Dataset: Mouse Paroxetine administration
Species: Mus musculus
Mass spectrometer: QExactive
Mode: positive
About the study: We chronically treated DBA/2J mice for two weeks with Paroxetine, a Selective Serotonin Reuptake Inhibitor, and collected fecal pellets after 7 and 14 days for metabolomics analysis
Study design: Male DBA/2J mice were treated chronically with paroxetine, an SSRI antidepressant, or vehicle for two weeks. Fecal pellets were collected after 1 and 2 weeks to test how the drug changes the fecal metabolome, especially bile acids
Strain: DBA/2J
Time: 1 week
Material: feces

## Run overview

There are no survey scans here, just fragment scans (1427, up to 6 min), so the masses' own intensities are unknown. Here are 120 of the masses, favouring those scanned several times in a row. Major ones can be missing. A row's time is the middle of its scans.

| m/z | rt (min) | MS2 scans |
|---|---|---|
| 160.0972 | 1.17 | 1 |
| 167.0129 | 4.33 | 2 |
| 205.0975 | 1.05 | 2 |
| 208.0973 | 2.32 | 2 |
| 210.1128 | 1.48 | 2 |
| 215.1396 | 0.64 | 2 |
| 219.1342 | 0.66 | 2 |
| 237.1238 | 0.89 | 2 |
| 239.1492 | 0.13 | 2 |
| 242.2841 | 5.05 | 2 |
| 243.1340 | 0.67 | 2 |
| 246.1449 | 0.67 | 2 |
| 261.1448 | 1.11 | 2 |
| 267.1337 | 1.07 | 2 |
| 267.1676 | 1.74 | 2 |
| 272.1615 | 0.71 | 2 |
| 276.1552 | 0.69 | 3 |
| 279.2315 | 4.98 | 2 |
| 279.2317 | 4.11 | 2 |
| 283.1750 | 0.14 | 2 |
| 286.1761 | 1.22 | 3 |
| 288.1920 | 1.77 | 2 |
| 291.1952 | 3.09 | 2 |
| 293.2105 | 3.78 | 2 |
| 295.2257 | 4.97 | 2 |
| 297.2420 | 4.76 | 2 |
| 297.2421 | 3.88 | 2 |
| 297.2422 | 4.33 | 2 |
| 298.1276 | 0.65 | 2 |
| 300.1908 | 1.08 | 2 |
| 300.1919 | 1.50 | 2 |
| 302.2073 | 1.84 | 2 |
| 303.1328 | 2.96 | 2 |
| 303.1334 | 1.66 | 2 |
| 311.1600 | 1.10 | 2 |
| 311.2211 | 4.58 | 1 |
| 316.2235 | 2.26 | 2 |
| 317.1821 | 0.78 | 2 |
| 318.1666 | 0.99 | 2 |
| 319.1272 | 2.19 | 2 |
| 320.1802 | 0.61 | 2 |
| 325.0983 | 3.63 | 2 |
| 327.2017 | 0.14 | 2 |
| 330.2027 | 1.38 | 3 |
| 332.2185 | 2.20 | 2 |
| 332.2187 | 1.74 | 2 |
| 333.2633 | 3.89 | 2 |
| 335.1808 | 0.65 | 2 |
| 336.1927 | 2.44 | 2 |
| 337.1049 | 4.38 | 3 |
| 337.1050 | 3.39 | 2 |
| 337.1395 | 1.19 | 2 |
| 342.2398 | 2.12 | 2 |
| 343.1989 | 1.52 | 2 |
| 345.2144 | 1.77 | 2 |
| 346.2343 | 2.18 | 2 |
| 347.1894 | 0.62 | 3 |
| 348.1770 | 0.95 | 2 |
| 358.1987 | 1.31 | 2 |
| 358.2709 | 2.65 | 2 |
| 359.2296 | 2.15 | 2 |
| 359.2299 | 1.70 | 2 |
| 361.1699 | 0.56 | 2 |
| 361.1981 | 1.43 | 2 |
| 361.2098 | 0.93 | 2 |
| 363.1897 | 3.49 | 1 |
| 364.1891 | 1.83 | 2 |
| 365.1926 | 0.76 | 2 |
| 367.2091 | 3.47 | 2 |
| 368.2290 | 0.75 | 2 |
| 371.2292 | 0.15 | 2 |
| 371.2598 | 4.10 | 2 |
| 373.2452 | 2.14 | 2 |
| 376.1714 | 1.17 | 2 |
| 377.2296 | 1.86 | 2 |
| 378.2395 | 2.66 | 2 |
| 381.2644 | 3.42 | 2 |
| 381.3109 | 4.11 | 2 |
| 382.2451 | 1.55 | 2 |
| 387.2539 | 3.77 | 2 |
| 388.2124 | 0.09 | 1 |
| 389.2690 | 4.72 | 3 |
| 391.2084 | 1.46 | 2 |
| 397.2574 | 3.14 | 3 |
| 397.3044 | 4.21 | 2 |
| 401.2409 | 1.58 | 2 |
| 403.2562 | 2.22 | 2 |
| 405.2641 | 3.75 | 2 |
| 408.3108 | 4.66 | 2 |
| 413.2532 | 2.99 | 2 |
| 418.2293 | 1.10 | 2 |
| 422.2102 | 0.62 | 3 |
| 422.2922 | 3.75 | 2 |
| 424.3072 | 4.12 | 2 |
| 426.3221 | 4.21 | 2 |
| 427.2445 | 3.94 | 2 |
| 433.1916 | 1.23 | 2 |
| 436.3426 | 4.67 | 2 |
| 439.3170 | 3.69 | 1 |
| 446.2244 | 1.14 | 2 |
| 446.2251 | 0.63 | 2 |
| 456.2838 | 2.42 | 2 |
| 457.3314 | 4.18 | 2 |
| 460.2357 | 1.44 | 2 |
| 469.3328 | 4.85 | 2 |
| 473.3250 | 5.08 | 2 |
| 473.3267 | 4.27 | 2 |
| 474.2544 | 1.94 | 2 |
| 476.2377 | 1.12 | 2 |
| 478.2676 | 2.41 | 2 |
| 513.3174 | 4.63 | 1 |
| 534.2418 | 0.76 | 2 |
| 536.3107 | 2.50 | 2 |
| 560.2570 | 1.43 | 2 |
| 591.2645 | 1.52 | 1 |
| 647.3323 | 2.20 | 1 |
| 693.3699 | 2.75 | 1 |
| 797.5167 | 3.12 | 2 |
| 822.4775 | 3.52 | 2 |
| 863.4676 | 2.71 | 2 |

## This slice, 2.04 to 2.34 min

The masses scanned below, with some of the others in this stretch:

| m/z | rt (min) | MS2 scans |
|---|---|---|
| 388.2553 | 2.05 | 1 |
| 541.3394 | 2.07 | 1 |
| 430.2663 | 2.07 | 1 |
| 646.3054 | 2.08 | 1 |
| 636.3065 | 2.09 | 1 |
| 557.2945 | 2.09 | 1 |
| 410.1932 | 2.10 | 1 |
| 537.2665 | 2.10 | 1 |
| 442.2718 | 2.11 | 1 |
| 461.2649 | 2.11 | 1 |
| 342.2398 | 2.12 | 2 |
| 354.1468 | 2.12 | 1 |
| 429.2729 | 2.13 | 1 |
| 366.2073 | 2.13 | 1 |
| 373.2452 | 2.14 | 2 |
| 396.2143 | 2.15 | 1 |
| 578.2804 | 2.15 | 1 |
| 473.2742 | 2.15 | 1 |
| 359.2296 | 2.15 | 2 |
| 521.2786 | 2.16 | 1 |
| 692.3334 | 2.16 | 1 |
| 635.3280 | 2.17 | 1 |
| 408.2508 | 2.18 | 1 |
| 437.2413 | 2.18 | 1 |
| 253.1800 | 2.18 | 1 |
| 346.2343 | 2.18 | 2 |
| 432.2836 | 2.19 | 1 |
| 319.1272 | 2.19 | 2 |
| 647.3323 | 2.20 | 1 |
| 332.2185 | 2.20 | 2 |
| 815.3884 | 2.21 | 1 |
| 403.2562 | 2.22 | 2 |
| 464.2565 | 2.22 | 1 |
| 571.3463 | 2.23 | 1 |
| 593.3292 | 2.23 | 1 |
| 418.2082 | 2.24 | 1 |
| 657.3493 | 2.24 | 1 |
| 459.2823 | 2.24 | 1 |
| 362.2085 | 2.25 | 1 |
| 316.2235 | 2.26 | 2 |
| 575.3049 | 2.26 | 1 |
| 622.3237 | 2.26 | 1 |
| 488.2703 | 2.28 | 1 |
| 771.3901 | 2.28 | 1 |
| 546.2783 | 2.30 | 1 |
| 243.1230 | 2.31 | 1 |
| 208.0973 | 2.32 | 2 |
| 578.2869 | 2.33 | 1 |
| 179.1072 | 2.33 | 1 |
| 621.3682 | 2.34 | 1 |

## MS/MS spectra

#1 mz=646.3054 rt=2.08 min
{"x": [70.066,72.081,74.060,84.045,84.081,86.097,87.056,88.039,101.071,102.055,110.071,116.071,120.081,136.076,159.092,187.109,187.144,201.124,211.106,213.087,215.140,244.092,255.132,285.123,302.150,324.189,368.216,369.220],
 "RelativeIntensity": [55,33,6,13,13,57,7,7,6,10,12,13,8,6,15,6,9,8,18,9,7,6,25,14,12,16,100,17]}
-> Ion C26H44N7O12+, likely [M+H]+ of C26H43N7O12; structure open. A better scan would help confirm this. Confidence 0.89.
Assigned peaks: m/z 324.189 C11H26N5O6+; m/z 302.150 C16H20N3O3+; m/z 285.123 C16H17N2O3+; m/z 244.092 C9H14N3O5+; m/z 215.140 C10H19N2O3+; m/z 201.124 C9H17N2O3+; m/z 187.144 C9H19N2O2+; m/z 187.109 C8H15N2O3+; m/z 159.092 C10H11N2+; m/z 136.076 C8H10NO+; m/z 116.071 C5H10NO2+; m/z 110.071 C5H8N3+; m/z 102.055 C4H8NO2+; m/z 101.071 C4H9N2O+; m/z 88.039 C3H6NO2+; m/z 87.056 C3H7N2O+; m/z 86.097 C5H12N+; m/z 84.081 C5H10N+; m/z 84.045 C4H6NO+; m/z 74.060 C3H8NO+; m/z 72.081 C4H10N+; m/z 70.066 C4H8N+

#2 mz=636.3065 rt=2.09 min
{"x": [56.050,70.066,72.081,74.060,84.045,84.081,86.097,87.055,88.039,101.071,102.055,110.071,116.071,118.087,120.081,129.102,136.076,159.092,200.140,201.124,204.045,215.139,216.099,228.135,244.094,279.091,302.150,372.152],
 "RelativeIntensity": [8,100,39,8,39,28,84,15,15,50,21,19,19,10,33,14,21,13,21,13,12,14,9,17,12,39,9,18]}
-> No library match. Formula: undetermined. Small ions: 159.092 C10H11N2+, 118.087 C5H12NO2+, 116.071 C5H10NO2+, 102.055 C4H8NO2+, 101.071 C4H9N2O+, 88.039 C3H6NO2+, 87.055 C3H7N2O+, 86.097 C5H12N+, 84.081 C5H10N+, 84.045 C4H6NO+, 74.060 C3H8NO+, 72.081 C4H10N+, 70.066 C4H8N+, 56.050 C3H6N+.

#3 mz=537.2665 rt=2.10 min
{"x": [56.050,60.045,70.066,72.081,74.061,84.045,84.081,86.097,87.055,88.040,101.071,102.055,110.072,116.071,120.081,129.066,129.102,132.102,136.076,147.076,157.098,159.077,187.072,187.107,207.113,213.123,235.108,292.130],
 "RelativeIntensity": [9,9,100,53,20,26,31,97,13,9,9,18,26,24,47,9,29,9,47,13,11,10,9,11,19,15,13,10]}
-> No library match. Tentative formulas, best first: C23H41N2O12+, score 0.20. Small ions: 147.076 C5H11N2O3+, 129.066 C5H9N2O2+, 116.071 C5H10NO2+, 102.055 C4H8NO2+, 101.071 C4H9N2O+, 88.040 C3H6NO2+, 87.055 C3H7N2O+, 86.097 C5H12N+, 84.081 C5H10N+, 84.045 C4H6NO+, 74.061 C3H8NO+, 72.081 C4H10N+, 70.066 C4H8N+, 60.045 C2H6NO+, 56.050 C3H6N+.

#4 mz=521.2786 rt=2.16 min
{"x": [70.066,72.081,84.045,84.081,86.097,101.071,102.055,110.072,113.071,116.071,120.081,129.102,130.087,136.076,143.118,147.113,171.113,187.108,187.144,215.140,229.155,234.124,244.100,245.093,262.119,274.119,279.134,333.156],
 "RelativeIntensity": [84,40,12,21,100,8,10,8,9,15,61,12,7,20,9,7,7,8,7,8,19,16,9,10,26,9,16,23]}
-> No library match. Formula: undetermined. Small ions: 147.113 C6H15N2O2+, 116.071 C5H10NO2+, 113.071 C5H9N2O+, 102.055 C4H8NO2+, 101.071 C4H9N2O+, 86.097 C5H12N+, 84.081 C5H10N+, 84.045 C4H6NO+, 72.081 C4H10N+, 70.066 C4H8N+.

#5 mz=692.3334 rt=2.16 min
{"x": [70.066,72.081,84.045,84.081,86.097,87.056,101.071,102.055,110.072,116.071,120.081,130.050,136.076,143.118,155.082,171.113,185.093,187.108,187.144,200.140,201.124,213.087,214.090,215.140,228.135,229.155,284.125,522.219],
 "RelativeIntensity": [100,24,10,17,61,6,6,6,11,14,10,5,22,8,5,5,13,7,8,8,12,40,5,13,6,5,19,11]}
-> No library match. Formula: undetermined. Small ions: 116.071 C5H10NO2+, 102.055 C4H8NO2+, 101.071 C4H9N2O+, 87.056 C3H7N2O+, 86.097 C5H12N+, 84.081 C5H10N+, 84.045 C4H6NO+, 72.081 C4H10N+, 70.066 C4H8N+.

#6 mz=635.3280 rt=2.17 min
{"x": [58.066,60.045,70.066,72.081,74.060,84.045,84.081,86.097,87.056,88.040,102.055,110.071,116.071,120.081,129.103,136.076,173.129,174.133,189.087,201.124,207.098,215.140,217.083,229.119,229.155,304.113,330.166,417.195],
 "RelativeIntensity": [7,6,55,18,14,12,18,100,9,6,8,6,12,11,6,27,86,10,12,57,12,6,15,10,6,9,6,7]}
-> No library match. Formula: undetermined. Small ions: 116.071 C5H10NO2+, 102.055 C4H8NO2+, 88.040 C3H6NO2+, 87.056 C3H7N2O+, 86.097 C5H12N+, 84.081 C5H10N+, 84.045 C4H6NO+, 74.060 C3H8NO+, 72.081 C4H10N+, 70.066 C4H8N+, 60.045 C2H6NO+, 58.066 C3H8N+.

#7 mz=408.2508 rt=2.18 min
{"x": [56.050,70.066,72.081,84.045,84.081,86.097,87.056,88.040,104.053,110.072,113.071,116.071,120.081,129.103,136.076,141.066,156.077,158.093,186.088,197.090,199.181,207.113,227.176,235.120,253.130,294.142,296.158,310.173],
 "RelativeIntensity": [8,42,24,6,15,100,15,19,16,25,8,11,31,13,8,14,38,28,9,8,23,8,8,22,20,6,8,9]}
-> Ion C21H34N3O5+, likely [M+H]+ of C21H33N3O5; structure open. A better scan would help confirm this. Confidence 0.74.
Possible structures for C21H33N3O5 [M+H]+ (probability): Leu-Ile-Tyr, CCC(C)C(NC(=O)C(N)CC(C)C)C(=O)NC(Cc1ccc(O)cc1)C(=O)O (4%); Leu-Leu-Tyr, CC(C)CC(N)C(=O)NC(CC(C)C)C(=O)NC(Cc1ccc(O)cc1)C(=O)O (4%); Ile-Ile-Tyr, CCC(C)C(N)C(=O)NC(C(=O)NC(Cc1ccc(O)cc1)C(=O)O)C(C)CC (3%); none of these (89%)
Assigned peaks: m/z 253.130 C13H19NO4+•; m/z 235.120 C13H17NO3+•; m/z 227.176 C12H23N2O2+; m/z 207.113 C11H15N2O2+; m/z 199.181 C11H23N2O+; m/z 186.088 C7H12N3O3+; m/z 158.093 C6H12N3O2+; m/z 156.077 C6H10N3O2+; m/z 141.066 C6H9N2O2+; m/z 136.076 C8H10NO+; m/z 129.103 C6H13N2O+; m/z 116.071 C5H10NO2+; m/z 113.071 C5H9N2O+; m/z 110.072 C5H8N3+; m/z 88.040 C3H6NO2+; m/z 87.056 C3H7N2O+; m/z 86.097 C5H12N+; m/z 84.081 C5H10N+; m/z 84.045 C4H6NO+; m/z 72.081 C4H10N+; m/z 70.066 C4H8N+; m/z 56.050 C3H6N+

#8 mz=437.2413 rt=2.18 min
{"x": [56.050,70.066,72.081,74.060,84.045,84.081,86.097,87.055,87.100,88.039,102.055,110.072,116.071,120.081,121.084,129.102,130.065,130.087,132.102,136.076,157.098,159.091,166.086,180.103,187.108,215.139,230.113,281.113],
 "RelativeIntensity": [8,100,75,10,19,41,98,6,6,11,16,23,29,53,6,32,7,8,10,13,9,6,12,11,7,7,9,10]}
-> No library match. Formula: undetermined. Small ions: 159.091 C10H11N2+, 136.076 C8H10NO+, 130.087 C6H12NO2+, 130.065 C9H8N+, 116.071 C5H10NO2+, 102.055 C4H8NO2+, 88.039 C3H6NO2+, 87.055 C3H7N2O+, 86.097 C5H12N+, 84.081 C5H10N+, 84.045 C4H6NO+, 74.060 C3H8NO+, 72.081 C4H10N+, 70.066 C4H8N+, 56.050 C3H6N+.

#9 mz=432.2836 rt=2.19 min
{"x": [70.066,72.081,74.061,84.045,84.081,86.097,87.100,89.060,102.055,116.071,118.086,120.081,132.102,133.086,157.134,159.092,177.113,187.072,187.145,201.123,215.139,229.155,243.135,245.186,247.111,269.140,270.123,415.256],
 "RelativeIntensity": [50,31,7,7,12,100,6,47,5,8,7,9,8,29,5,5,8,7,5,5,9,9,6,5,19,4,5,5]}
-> Ion formula probably C18H42NO10+. A better scan would help confirm this. Confidence 0.64.
Assigned peaks: m/z 415.256 C18H39O10+ loss of NH3; m/z 177.113 C8H17O4+; m/z 133.086 C6H13O3+; m/z 89.060 C4H9O2+

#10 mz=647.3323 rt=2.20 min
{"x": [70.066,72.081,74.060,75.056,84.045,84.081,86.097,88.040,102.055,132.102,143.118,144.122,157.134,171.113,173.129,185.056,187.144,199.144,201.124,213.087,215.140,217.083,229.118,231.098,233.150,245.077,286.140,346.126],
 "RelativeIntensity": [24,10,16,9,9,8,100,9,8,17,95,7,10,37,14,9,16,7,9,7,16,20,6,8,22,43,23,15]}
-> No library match. Formula: undetermined. Small ions: 102.055 C4H8NO2+, 88.040 C3H6NO2+, 86.097 C5H12N+, 84.081 C5H10N+, 84.045 C4H6NO+, 75.056 C2H7N2O+, 74.060 C3H8NO+, 72.081 C4H10N+, 70.066 C4H8N+.

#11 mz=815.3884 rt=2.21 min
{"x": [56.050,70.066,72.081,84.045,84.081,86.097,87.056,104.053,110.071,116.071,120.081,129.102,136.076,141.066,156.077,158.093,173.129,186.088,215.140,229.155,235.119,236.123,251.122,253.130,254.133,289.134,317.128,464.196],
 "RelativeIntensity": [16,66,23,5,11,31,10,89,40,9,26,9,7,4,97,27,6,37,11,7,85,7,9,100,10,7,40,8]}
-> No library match. Formula: undetermined. Small ions: 136.076 C8H10NO+, 116.071 C5H10NO2+, 87.056 C3H7N2O+, 86.097 C5H12N+, 84.081 C5H10N+, 84.045 C4H6NO+, 72.081 C4H10N+, 70.066 C4H8N+, 56.050 C3H6N+.

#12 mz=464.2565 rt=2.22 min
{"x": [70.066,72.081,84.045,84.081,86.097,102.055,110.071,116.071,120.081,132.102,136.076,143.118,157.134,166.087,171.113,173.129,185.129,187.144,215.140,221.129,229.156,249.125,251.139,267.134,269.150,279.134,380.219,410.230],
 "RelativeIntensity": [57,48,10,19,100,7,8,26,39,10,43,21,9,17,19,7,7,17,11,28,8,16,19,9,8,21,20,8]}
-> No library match. Formula: undetermined. Small ions: 116.071 C5H10NO2+, 102.055 C4H8NO2+, 86.097 C5H12N+, 84.081 C5H10N+, 84.045 C4H6NO+, 72.081 C4H10N+, 70.066 C4H8N+.

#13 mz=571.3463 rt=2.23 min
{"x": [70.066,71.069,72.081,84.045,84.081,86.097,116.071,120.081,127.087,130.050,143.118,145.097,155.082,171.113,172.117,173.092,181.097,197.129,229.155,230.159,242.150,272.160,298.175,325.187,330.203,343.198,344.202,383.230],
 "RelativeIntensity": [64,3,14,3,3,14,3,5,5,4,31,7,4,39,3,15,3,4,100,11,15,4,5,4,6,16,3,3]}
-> Ion C26H47N6O8+, likely [M+H]+ of C26H46N6O8; structure open. Confidence 0.77.
Assigned peaks: m/z 343.198 C15H27N4O5+; m/z 330.203 C15H28N3O5+; m/z 242.150 C11H20N3O3+; m/z 229.155 C11H21N2O3+; m/z 173.092 C7H13N2O3+; m/z 171.113 C8H15N2O2+; m/z 145.097 C6H13N2O2+; m/z 143.118 C7H15N2O+; m/z 127.087 C6H11N2O+; m/z 86.097 C5H12N+; m/z 72.081 C4H10N+; m/z 70.066 C4H8N+

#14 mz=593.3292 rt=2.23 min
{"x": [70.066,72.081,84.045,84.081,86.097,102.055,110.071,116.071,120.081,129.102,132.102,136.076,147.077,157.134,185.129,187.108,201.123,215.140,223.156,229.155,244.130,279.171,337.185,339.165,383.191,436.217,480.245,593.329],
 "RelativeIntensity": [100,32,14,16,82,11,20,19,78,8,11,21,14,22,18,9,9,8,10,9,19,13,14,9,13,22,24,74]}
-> Appears at about the same time as scan 13, and the two masses fit one molecule, C26H46N6O8, as [M+H]+ there and [M+Na]+ here. So this ion is probably C26H46N6NaO8+.
Assigned peaks: m/z 593.329 C26H46N6NaO8+ (precursor); m/z 229.155 C11H21N2O3+; m/z 201.123 C9H17N2O3+; m/z 187.108 C8H15N2O3+; m/z 185.129 C9H17N2O2+; m/z 157.134 C8H17N2O+; m/z 147.077 C5H11N2O3+; m/z 136.076 C8H10NO+; m/z 132.102 C6H14NO2+; m/z 129.102 C6H13N2O+; m/z 116.071 C5H10NO2+; m/z 110.071 C5H8N3+; m/z 102.055 C4H8NO2+; m/z 86.097 C5H12N+; m/z 84.081 C5H10N+; m/z 84.045 C4H6NO+; m/z 72.081 C4H10N+; m/z 70.066 C4H8N+

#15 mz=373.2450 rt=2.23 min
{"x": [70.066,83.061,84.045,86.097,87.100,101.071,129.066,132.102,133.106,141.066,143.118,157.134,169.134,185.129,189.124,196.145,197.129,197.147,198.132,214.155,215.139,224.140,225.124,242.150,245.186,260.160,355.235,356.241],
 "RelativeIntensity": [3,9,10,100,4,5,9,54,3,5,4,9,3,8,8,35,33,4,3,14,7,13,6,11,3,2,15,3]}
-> [M+H]+ of C17H32N4O5; a weak lead is Gln-Leu-Ile, CCC(C)C(NC(=O)C(CC(C)C)NC(=O)C(N)CCC(N)=O)C(=O)O or something close to it. Confidence 0.51. Class: Carboxylic acids and derivatives.
Assigned peaks: m/z 355.235 C17H31N4O4+ loss of H2O; m/z 242.150 C11H20N3O3+; m/z 225.124 C11H17N2O3+; m/z 224.140 C11H18N3O2+; m/z 215.139 C10H19N2O3+; m/z 214.155 C10H20N3O2+; m/z 197.129 C10H17N2O2+; m/z 196.145 C10H18N3O+; m/z 189.124 C8H17N2O3+; m/z 185.129 C9H17N2O2+; m/z 157.134 C8H17N2O+; m/z 143.118 C7H15N2O+; m/z 141.066 C6H9N2O2+; m/z 132.102 C6H14NO2+; m/z 129.066 C5H9N2O2+; m/z 101.071 C4H9N2O+; m/z 86.097 C5H12N+; m/z 84.045 C4H6NO+; m/z 83.061 C4H7N2+

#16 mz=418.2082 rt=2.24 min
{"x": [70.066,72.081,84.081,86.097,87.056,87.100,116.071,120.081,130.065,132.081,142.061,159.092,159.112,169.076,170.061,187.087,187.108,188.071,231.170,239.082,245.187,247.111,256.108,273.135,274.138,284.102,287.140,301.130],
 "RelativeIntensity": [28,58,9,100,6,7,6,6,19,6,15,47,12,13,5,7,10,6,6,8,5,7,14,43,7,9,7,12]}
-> [M+H]+ of C20H27N5O5; probably CC(C)C(NC(=O)C(Cc1c[nH]c2ccccc12)NC(=O)C(N)CC(N)=O)C(=O)O or a near isomer. Confidence 0.73.
Assigned peaks: m/z 301.130 C15H17N4O3+; m/z 287.140 C16H19N2O3+; m/z 284.102 C15H14N3O3+; m/z 273.135 C14H17N4O2+; m/z 256.108 C14H14N3O2+; m/z 239.082 C14H11N2O2+; m/z 231.170 C11H23N2O3+; m/z 188.071 C11H10NO2+; m/z 187.108 C8H15N2O3+; m/z 187.087 C11H11N2O+; m/z 170.061 C11H8NO+; m/z 169.076 C11H9N2+; m/z 159.112 C7H15N2O2+; m/z 159.092 C10H11N2+; m/z 142.061 C5H8N3O2+; m/z 132.081 C9H10N+; m/z 130.065 C9H8N+; m/z 116.071 C5H10NO2+; m/z 87.056 C3H7N2O+; m/z 86.097 C5H12N+; m/z 84.081 C5H10N+; m/z 72.081 C4H10N+; m/z 70.066 C4H8N+

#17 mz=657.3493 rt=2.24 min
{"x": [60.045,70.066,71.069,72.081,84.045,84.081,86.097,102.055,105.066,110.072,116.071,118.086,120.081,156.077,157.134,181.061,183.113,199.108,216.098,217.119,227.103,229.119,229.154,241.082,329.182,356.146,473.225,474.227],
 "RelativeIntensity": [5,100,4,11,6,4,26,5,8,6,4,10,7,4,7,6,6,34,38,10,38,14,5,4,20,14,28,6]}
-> Ion formula probably C29H49N6O11+. Confidence 0.62.
Assigned peaks: m/z 473.225 C20H33N4O9+; m/z 229.154 C11H21N2O3+; m/z 216.098 C8H14N3O4+; m/z 199.108 C9H15N2O3+; m/z 183.113 C9H15N2O2+; m/z 181.061 C8H9N2O3+; m/z 157.134 C8H17N2O+; m/z 118.086 C5H12NO2+; m/z 116.071 C5H10NO2+; m/z 110.072 C5H8N3+; m/z 105.066 C3H9N2O2+; m/z 102.055 C4H8NO2+; m/z 86.097 C5H12N+; m/z 84.081 C5H10N+; m/z 84.045 C4H6NO+; m/z 72.081 C4H10N+; m/z 70.066 C4H8N+; m/z 60.045 C2H6NO+

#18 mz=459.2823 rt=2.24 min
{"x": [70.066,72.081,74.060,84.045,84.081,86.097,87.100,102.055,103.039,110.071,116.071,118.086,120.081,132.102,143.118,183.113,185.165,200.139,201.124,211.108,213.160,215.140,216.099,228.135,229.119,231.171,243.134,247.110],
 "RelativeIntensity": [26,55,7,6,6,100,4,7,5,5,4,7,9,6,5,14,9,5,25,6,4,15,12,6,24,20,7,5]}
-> Ion formula probably C21H39N4O7+. Confidence 0.70.
Assigned peaks: m/z 243.134 C11H19N2O4+; m/z 231.171 C11H23N2O3+; m/z 229.119 C10H17N2O4+; m/z 228.135 C10H18N3O3+; m/z 216.099 C8H14N3O4+; m/z 215.140 C10H19N2O3+; m/z 211.108 C10H15N2O3+; m/z 201.124 C9H17N2O3+; m/z 200.139 C9H18N3O2+; m/z 185.165 C10H21N2O+; m/z 183.113 C9H15N2O2+; m/z 143.118 C7H15N2O+; m/z 132.102 C6H14NO2+; m/z 118.086 C5H12NO2+; m/z 116.071 C5H10NO2+; m/z 110.071 C5H8N3+; m/z 103.039 C4H7O3+; m/z 102.055 C4H8NO2+; m/z 86.097 C5H12N+; m/z 84.081 C5H10N+; m/z 84.045 C4H6NO+; m/z 74.060 C3H8NO+; m/z 72.081 C4H10N+; m/z 70.066 C4H8N+

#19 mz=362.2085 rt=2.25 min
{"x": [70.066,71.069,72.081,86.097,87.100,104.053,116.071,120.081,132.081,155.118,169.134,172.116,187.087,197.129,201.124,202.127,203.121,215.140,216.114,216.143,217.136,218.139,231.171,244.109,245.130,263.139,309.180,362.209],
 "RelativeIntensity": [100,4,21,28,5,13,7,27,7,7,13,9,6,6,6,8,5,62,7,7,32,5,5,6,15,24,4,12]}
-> Ion C19H28N3O4+, likely [M+H]+ of C19H27N3O4; structure open. Confidence 0.79.
Possible structures for C19H27N3O4 [M+H]+ (probability): Pro-Phe-Val, CC(C)C(NC(=O)C(Cc1ccccc1)NC(=O)C1CCCN1)C(=O)O (9%); Phe-Pro-Val, CC(C)C(NC(=O)C1CCCN1C(=O)C(N)Cc1ccccc1)C(=O)O (3%); none of these (88%)
Assigned peaks: m/z 362.209 C19H28N3O4+ (precursor); m/z 309.180 C16H25N2O4+ loss of C3H3N; m/z 263.139 C14H19N2O3+ loss of C5H9NO; m/z 244.109 C13H14N3O2+; m/z 231.171 C11H23N2O3+; m/z 216.114 C12H14N3O+; m/z 215.140 C10H19N2O3+; m/z 201.124 C9H17N2O3+; m/z 197.129 C10H17N2O2+; m/z 187.087 C11H11N2O+; m/z 169.134 C9H17N2O+; m/z 155.118 C8H15N2O+; m/z 132.081 C9H10N+; m/z 116.071 C5H10NO2+; m/z 86.097 C5H12N+; m/z 72.081 C4H10N+; m/z 70.066 C4H8N+

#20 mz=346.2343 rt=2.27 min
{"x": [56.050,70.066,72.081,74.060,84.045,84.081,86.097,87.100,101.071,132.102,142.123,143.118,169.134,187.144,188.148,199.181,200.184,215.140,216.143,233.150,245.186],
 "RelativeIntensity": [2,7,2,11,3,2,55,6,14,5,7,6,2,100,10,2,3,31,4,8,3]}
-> Ion C16H32N3O5+, likely [M+H]+ of C16H31N3O5; structure open. Confidence 0.99. Class: Polypeptides.
Possible structures for C16H31N3O5 [M+H]+ (probability): Thr-Ile-Ile, CCC(C)C(NC(=O)C(NC(=O)C(N)C(C)O)C(C)CC)C(=O)O (13%); Thr-Ile-Leu, CCC(C)C(NC(=O)C(N)C(C)O)C(=O)NC(CC(C)C)C(=O)O (7%); Thr-Leu-Ile, CCC(C)C(NC(=O)C(CC(C)C)NC(=O)C(N)C(C)O)C(=O)O (5%); none of these (75%)
Assigned peaks: m/z 233.150 C10H21N2O4+; m/z 215.140 C10H19N2O3+; m/z 187.144 C9H19N2O2+; m/z 143.118 C7H15N2O+; m/z 142.123 C8H16NO+; m/z 132.102 C6H14NO2+; m/z 101.071 C4H9N2O+; m/z 86.097 C5H12N+; m/z 74.060 C3H8NO+; m/z 70.066 C4H8N+

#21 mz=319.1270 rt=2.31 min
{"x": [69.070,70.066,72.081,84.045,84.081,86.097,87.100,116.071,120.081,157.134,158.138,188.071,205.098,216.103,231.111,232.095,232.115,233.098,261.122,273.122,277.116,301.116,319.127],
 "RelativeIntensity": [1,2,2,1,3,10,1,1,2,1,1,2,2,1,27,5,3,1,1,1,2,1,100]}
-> Ion formula probably C14H20N2NaO5+. Confidence 0.59.
Assigned peaks: m/z 319.127 C14H20N2NaO5+ (precursor); m/z 301.116 C14H18N2NaO4+ loss of H2O; m/z 277.116 C12H18N2NaO4+ loss of C2H2O; m/z 261.122 C12H18N2NaO3+ loss of C2H2O2; m/z 232.095 C11H15NNaO3+ loss of C3H5NO2; m/z 231.111 C11H16N2NaO2+ loss of C3H4O3; m/z 205.098 C11H13N2O2+; m/z 188.071 C11H10NO2+; m/z 157.134 C8H17N2O+; m/z 86.097 C5H12N+; m/z 84.081 C5H10N+; m/z 72.081 C4H10N+; m/z 70.066 C4H8N+

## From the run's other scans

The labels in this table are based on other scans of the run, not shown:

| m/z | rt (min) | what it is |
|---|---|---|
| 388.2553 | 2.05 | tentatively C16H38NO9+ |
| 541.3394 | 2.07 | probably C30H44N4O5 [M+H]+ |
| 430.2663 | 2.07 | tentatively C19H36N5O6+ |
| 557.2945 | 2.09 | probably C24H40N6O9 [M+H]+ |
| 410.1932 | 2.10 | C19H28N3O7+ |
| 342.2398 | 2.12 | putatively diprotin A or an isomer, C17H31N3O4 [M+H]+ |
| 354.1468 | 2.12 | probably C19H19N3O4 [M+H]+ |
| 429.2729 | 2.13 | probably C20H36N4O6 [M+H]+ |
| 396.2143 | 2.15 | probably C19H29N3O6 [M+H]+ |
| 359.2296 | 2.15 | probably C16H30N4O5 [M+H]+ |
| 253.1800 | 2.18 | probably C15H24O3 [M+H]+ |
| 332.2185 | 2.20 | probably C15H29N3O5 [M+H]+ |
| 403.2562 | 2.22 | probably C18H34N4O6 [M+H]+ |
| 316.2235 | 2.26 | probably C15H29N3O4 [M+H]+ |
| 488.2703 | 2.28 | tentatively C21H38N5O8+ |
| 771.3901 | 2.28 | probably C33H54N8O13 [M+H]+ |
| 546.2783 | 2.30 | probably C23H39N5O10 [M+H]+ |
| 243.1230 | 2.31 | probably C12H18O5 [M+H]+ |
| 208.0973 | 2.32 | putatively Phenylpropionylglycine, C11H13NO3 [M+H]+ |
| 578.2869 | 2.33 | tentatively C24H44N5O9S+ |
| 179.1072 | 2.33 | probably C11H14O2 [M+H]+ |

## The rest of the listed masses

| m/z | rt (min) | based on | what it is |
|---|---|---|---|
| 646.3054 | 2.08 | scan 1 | probably C26H43N7O12 [M+H]+ |
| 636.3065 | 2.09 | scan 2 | not assigned |
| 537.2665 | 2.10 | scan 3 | not assigned |
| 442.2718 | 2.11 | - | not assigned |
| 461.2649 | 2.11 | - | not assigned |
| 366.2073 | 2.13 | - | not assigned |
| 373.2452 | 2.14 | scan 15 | tentatively Gln-Leu-Ile or an isomer, C17H32N4O5 [M+H]+ |
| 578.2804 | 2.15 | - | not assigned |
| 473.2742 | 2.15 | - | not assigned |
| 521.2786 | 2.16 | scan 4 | not assigned |
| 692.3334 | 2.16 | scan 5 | not assigned |
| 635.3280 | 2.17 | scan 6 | not assigned |
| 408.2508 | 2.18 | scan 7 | probably C21H33N3O5 [M+H]+ |
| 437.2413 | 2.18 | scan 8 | not assigned |
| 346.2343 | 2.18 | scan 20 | probably C16H31N3O5 [M+H]+ |
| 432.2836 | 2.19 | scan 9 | tentatively C18H42NO10+ |
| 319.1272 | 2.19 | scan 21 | tentatively C14H20N2NaO5+ |
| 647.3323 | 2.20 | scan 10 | not assigned |
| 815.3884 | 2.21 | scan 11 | not assigned |
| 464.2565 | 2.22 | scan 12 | not assigned |
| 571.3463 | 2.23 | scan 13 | probably C26H46N6O8 [M+H]+ |
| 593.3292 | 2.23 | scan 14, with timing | probably [M+Na]+ of the molecule that gives 571.3463 (C26H46N6O8) |
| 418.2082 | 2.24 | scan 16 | likely CC(C)C(NC(=O)C(Cc1c[nH]c2ccccc12)NC(=O)C(N)CC(N)=O)C(=O)O or an isomer, C20H27N5O5 [M+H]+ |
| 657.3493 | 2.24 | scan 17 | tentatively C29H49N6O11+ |
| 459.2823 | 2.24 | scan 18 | tentatively C21H39N4O7+ |
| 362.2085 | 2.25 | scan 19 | probably C19H27N3O4 [M+H]+ |
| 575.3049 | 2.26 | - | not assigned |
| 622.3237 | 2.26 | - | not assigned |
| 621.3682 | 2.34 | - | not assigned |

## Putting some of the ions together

- At 2.23 min, 2 masses probably come from one molecule, C26H46N6O8: 571.3463 [M+H]+ and 593.3292 [M+Na]+.